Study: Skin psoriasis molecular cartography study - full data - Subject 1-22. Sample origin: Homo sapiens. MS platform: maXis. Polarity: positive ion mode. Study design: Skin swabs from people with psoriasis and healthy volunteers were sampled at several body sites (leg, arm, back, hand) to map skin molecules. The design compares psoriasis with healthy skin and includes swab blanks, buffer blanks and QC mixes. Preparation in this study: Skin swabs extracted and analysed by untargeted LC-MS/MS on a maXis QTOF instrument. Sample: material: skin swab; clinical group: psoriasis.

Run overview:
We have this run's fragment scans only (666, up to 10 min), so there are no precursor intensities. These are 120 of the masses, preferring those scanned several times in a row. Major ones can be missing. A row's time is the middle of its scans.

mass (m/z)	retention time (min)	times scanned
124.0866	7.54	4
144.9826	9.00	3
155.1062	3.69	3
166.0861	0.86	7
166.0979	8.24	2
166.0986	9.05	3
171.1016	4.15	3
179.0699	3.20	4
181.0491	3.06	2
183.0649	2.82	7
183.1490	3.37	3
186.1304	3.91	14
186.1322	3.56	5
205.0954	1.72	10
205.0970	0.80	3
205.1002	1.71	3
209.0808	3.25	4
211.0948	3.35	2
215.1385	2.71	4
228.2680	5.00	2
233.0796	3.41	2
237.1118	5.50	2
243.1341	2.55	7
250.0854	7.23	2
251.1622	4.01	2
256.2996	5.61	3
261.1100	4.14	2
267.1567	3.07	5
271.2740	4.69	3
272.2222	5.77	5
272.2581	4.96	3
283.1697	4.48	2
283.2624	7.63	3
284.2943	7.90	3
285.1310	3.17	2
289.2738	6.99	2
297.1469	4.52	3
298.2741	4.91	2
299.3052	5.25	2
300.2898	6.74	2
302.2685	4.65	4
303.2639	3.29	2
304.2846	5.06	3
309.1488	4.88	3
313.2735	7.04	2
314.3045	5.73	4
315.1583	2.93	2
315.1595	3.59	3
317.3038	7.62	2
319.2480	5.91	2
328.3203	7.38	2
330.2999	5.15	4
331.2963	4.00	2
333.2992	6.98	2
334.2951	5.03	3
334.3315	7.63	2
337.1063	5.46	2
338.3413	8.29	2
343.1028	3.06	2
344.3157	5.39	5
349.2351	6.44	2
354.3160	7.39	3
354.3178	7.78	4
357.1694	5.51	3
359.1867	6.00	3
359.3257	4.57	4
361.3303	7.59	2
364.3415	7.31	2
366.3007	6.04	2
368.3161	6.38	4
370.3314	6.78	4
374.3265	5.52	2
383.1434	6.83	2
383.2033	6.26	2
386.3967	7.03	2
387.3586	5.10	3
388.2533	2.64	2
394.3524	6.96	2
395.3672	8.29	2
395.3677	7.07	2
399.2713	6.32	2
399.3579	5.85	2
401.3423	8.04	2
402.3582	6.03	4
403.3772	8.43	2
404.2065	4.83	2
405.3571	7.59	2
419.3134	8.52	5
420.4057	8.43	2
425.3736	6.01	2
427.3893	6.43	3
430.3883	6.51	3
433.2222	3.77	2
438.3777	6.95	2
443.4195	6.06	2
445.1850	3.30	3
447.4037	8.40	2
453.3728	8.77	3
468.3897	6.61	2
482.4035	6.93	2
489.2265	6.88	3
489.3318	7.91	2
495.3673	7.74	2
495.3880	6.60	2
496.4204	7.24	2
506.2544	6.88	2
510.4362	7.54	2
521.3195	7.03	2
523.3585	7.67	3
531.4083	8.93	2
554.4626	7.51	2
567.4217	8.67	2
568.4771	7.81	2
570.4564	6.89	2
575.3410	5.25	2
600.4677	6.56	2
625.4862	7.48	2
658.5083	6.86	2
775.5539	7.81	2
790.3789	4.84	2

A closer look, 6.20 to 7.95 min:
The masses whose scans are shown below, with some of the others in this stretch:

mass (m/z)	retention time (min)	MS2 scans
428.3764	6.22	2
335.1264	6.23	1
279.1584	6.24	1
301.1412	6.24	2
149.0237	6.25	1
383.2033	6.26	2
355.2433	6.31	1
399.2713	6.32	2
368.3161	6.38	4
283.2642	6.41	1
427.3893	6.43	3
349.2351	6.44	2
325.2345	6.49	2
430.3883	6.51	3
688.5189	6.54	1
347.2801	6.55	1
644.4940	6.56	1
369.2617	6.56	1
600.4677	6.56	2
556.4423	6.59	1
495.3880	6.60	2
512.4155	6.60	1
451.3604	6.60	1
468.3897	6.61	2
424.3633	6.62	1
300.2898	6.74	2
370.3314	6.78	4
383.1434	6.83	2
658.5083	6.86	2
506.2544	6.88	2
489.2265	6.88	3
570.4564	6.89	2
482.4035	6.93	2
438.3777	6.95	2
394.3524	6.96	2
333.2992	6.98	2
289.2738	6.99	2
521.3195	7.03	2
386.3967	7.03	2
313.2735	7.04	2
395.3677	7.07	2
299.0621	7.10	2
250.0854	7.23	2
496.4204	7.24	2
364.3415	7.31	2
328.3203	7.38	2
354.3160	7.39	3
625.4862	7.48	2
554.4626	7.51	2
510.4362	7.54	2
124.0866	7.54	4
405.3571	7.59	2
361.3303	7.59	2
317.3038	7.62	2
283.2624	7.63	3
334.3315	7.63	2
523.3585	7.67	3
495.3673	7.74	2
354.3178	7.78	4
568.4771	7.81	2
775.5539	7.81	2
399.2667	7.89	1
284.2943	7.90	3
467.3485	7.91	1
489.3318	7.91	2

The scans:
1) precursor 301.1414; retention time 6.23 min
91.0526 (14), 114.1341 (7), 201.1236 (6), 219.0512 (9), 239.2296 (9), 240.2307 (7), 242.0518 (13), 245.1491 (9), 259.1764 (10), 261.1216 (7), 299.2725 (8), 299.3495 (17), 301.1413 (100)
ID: Tentative composition C16H22NaO4+. A better scan would help confirm this.

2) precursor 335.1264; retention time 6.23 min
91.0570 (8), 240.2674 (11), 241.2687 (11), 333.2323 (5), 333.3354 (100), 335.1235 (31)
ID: Tentative composition C19H20NaO4+. Some main peaks are unassigned, so the spectrum may be mixed.

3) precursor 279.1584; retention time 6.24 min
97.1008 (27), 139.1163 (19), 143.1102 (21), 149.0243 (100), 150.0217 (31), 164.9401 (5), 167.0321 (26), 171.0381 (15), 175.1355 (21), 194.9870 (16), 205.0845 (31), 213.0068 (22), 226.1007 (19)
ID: Ion C16H23O4+, likely [M+H]+ of C16H22O4; structure open.

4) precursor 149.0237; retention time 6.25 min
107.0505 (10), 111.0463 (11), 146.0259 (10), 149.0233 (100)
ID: Tentative composition C8H5O3+.

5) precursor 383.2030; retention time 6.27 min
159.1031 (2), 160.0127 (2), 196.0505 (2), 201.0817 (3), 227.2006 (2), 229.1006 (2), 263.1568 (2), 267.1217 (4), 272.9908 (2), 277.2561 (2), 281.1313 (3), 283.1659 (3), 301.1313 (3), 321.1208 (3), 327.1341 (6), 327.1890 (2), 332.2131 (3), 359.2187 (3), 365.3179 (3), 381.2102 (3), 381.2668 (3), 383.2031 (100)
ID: The ion is C18H32NaO7+.

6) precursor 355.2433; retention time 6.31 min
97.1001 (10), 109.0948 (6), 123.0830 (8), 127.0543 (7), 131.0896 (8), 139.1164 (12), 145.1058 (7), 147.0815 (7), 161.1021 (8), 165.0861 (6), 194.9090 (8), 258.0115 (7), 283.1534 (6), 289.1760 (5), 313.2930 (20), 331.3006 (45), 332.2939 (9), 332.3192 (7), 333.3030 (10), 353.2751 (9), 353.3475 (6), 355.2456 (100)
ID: Low-mass fragments fit 127.0543 C10H7+, 97.1001 C7H13+. No confident formula. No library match.

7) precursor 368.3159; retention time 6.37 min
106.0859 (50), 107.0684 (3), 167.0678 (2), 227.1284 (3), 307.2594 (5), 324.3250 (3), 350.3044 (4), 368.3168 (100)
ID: A weak lead: FA 18:2 amide of diethanolamine, C22H41NO3, [M+H]+. A better scan would help confirm this.
Annotated peaks: 106.0859 = C4H12NO2+; 324.3250 = C21H42NO+; 350.3044 = C22H40NO2+; 368.3168 = C22H42NO3+ precursor

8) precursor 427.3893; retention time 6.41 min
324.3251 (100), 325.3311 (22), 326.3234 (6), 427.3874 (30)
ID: [M+H]+ of C25H50N2O3; a weak lead is carboxymethyl-dimethyl-[3-(octadecanoylamino)propyl]azanium, CCCCCCCCCCCCCCCCCC(=O)NCCC[N+](C)(C)CC(=O)[O-] or something close to it.
Annotated peaks: 324.3251 = C21H42NO+; 427.3874 = C25H51N2O3+ precursor

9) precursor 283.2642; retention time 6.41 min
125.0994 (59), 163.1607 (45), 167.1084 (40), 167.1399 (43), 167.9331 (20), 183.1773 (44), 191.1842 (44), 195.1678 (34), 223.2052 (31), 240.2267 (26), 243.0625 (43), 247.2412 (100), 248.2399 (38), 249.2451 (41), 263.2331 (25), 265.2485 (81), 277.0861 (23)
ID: Ion C18H35O2+, likely [M+H]+ of C18H34O2; structure open. Some main peaks are unassigned, so the spectrum may be mixed.

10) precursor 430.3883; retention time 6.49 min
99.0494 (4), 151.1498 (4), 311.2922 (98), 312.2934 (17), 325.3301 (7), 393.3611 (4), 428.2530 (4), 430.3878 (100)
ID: Tentative composition C25H52NO4+. A better scan would help confirm this.
Annotated peaks: 311.2922 = C20H39O2+; 430.3878 = C25H52NO4+ precursor

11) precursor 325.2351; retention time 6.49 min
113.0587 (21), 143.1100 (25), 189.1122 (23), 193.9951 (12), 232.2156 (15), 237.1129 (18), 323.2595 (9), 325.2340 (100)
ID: Tentative composition C17H34NaO4+. A better scan would help confirm this.

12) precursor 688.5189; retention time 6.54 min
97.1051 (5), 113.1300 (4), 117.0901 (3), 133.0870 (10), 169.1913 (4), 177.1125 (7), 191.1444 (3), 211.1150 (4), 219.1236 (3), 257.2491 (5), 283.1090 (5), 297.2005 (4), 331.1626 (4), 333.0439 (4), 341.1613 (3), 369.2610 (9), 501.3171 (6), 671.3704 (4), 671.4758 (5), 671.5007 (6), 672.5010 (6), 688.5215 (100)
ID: Tentative composition C34H74NO12+.

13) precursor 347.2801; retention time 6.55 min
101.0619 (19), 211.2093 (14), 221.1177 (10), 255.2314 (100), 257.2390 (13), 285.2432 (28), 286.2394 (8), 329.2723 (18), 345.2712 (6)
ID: A weak lead: MG 16:0;O, C19H38O5, [M+H]+.
Annotated peaks: 255.2314 = C16H31O2+; 285.2432 = C17H33O3+

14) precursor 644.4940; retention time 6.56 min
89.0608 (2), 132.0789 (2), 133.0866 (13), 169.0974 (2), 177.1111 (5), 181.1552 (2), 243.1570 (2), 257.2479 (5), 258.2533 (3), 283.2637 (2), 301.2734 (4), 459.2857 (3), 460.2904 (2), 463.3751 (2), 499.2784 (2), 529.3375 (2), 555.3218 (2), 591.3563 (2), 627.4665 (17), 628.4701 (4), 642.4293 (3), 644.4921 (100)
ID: [M+NH4]+ of C32H66O11; a weak lead is CCCCCCCCCCCCOCCOCCOCCOCCOCCOCCOCCOCCOCCOCCO or something close to it.
Annotated peaks: 89.0608 = C4H9O2+; 133.0866 = C6H13O3+; 177.1111 = C8H17O4+; 243.1570 = C13H23O4+; 257.2479 = C16H33O2+; 283.2637 = C18H35O2+; 301.2734 = C18H37O3+; 627.4665 = C32H67O11+; 644.4921 = C32H70NO11+ precursor

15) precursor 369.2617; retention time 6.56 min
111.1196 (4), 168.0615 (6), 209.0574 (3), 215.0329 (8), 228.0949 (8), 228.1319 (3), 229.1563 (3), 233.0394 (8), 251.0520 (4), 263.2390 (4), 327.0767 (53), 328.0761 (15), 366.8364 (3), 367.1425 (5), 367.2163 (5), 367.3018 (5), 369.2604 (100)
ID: Appears at about the same time as scan 13, and the two masses fit one molecule, C19H38O5, as [M+H]+ there and [M+Na]+ here. The ion is then C19H38NaO5+.

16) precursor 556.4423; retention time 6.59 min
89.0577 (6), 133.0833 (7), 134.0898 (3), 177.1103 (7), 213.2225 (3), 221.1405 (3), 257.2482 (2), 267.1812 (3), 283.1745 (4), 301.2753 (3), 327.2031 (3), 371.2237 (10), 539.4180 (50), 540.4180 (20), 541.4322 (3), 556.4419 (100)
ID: Tentative composition C28H62NO9+. A better scan would help confirm this.

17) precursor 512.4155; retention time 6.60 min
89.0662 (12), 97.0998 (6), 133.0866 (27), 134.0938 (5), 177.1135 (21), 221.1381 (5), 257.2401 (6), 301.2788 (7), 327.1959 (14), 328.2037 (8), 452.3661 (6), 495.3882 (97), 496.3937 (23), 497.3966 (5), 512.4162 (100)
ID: The ion is C26H58NO8+. Class: Organooxygen compounds. A better scan would help confirm this.
Annotated peaks: 133.0866 = C6H13O3+; 177.1135 = C11H15NO+•; 221.1381 = C10H21O5+; 495.3882 = C26H55O8+; 512.4162 = C26H58NO8+ precursor

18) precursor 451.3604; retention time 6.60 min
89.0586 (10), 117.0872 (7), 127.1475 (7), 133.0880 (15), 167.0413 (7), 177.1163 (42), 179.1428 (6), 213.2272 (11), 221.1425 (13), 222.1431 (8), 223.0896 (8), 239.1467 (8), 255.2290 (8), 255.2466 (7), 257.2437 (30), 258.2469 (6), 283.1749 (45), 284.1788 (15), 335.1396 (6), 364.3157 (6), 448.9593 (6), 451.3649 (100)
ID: Ion C24H51O7+, likely [M+H]+ of C24H50O7; structure open.

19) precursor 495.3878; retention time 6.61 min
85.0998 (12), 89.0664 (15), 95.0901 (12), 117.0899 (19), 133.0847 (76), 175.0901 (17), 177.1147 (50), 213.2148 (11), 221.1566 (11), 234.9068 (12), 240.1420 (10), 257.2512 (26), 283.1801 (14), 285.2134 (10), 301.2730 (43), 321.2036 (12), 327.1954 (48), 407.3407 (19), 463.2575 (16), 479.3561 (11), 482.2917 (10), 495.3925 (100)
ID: Ion C26H55O8+, likely [M+H]+ of C26H54O8; structure open.

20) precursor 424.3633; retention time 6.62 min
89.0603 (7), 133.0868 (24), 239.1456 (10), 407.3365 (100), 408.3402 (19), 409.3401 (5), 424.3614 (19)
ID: Likely Laureth-5, CCCCCCCCCCCCOCCOCCOCCOCCOCCO or a close isomer (C22H46O6, [M+NH4]+). A better scan would help confirm this.
Annotated peaks: 407.3365 = C22H47O6+; 424.3614 = C22H50NO6+ precursor

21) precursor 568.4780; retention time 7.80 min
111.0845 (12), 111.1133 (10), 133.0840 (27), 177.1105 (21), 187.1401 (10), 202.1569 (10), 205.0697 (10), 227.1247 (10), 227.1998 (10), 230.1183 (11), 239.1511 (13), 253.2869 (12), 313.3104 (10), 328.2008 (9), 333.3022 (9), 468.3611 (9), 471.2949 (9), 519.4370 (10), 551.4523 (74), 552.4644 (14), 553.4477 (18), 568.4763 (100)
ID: Tentative composition C30H66NO8+. A better scan would help confirm this.

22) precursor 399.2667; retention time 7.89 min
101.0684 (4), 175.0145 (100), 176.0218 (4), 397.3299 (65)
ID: Tentative composition C22H40O4P+.
Annotated peaks: 175.0145 = C6H8O4P+
Structure candidates for C22H39O4P [M+H]+, most likely first: bis(2-ethylhexyl) phenyl phosphate, CCCCC(CC)COP(=O)(OCC(CC)CCCC)Oc1ccccc1 0.15; bis(6-methylheptyl) phenyl phosphate, CC(C)CCCCCOP(=O)(OCCCCCC(C)C)Oc1ccccc1 0.10; dioctyl phenyl phosphate, CCCCCCCCOP(=O)(OCCCCCCCC)Oc1ccccc1 0.06; something else 0.69

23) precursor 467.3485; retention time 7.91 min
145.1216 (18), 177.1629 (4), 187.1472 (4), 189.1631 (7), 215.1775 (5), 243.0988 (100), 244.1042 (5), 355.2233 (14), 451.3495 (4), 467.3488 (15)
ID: Tentative composition C31H47O3+. A better scan would help confirm this. Some main peaks are unassigned, so the spectrum may be mixed.

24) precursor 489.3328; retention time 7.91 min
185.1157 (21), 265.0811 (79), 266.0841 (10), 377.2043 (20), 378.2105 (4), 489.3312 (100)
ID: Tentative composition C24H51NaO6P+.
Annotated peaks: 265.0811 = C8H19NaO6P+; 377.2043 = C16H35NaO6P+; 489.3312 = C24H51NaO6P+ precursor

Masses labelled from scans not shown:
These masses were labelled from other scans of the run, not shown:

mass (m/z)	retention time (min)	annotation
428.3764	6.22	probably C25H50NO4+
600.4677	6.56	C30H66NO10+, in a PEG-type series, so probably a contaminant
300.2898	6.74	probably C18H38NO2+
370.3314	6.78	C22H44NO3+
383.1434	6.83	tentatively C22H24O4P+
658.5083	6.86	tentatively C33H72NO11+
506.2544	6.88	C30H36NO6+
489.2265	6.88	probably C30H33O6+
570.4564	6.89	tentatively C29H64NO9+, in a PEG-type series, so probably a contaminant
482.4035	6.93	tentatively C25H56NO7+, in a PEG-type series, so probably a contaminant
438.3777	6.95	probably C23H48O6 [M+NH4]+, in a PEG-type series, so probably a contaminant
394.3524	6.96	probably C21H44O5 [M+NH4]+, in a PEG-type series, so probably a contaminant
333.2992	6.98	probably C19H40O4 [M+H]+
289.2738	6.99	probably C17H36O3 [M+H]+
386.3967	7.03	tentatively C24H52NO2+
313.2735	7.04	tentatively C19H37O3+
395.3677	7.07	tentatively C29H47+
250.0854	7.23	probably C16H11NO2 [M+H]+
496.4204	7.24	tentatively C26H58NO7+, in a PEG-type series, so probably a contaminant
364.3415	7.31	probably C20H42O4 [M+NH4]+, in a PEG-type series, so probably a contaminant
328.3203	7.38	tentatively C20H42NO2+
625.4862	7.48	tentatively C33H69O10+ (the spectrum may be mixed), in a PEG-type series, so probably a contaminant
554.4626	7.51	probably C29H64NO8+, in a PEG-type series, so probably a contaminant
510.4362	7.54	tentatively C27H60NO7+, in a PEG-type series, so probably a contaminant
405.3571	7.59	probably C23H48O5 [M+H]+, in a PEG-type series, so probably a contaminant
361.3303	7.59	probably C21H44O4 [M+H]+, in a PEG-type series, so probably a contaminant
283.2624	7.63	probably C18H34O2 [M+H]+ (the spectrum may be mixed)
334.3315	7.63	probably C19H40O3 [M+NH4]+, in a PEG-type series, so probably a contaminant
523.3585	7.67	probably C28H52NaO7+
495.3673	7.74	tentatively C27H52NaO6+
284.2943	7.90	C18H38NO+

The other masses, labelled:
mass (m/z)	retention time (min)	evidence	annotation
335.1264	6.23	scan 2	tentatively C19H20NaO4+ (the spectrum may be mixed)
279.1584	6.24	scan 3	probably C16H22O4 [M+H]+
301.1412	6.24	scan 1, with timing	probably [M+Na]+ of the molecule that gives 279.1584 (C16H22O4)
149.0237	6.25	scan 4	tentatively C8H5O3+
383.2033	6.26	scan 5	probably C18H32NaO7+
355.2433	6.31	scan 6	not assigned
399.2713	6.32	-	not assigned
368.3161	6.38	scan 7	tentatively FA 18:2 amide of diethanolamine, C22H41NO3 [M+H]+, usually a lab contaminant
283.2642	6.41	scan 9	probably C18H34O2 [M+H]+ (the spectrum may be mixed)
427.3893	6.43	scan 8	tentatively carboxymethyl-dimethyl-[3-(octadecanoylamino)propyl]azanium or an isomer, C25H50N2O3 [M+H]+, usually a lab contaminant
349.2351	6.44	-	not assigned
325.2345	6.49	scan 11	tentatively C17H34NaO4+
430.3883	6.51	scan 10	tentatively C25H52NO4+
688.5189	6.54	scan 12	tentatively C34H74NO12+, in a PEG-type series, so probably a contaminant
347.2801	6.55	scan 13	tentatively MG 16:0;O, C19H38O5 [M+H]+
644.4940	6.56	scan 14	tentatively CCCCCCCCCCCCOCCOCCOCCOCCOCCOCCOCCOCCOCCOCCO or an isomer, C32H66O11 [M+NH4]+, usually a lab contaminant
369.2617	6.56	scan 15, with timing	probably [M+Na]+ of the molecule that gives 347.2801 (tentatively MG 16:0;O)
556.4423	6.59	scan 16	tentatively C28H62NO9+, in a PEG-type series, so probably a contaminant
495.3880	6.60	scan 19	probably C26H54O8 [M+H]+
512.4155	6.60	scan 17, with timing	probably [M+NH4]+ of the molecule that gives 495.3880 (C26H54O8)
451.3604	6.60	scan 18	probably C24H50O7 [M+H]+
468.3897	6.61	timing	probably [M+NH4]+ of the molecule that gives 451.3604 (C24H50O7)
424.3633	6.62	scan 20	likely Laureth-5 or an isomer, C22H46O6 [M+NH4]+, usually a lab contaminant
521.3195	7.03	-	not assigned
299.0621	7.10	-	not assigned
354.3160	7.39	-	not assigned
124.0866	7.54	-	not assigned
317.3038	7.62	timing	probably [M+H]+ of the molecule that gives 334.3315 (C19H40O3), in a PEG-type series, so probably a contaminant
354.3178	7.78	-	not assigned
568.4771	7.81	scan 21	tentatively C30H66NO8+
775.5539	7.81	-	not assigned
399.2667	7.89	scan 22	tentatively C22H40O4P+
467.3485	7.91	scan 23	tentatively C31H47O3+ (the spectrum may be mixed)
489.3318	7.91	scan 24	tentatively C24H51NaO6P+

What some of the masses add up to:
- At 6.24 min, 2 masses probably come from one molecule, C16H22O4: 279.1584 [M+H]+ and 301.1412 [M+Na]+.
- At 6.55 min, 2 masses probably come from one molecule, tentatively MG 16:0;O (C19H38O5): 347.2801 [M+H]+ and 369.2617 [M+Na]+.
- At 6.60 min, 2 masses probably come from one molecule, C26H54O8: 495.3880 [M+H]+ and 512.4155 [M+NH4]+.
- At 6.60 min, 2 masses probably come from one molecule, C24H50O7: 451.3604 [M+H]+ and 468.3897 [M+NH4]+.
- At 7.63 min, 2 masses probably come from one molecule, C19H40O3, in a PEG-type series, so probably a contaminant: 334.3315 [M+NH4]+ and 317.3038 [M+H]+.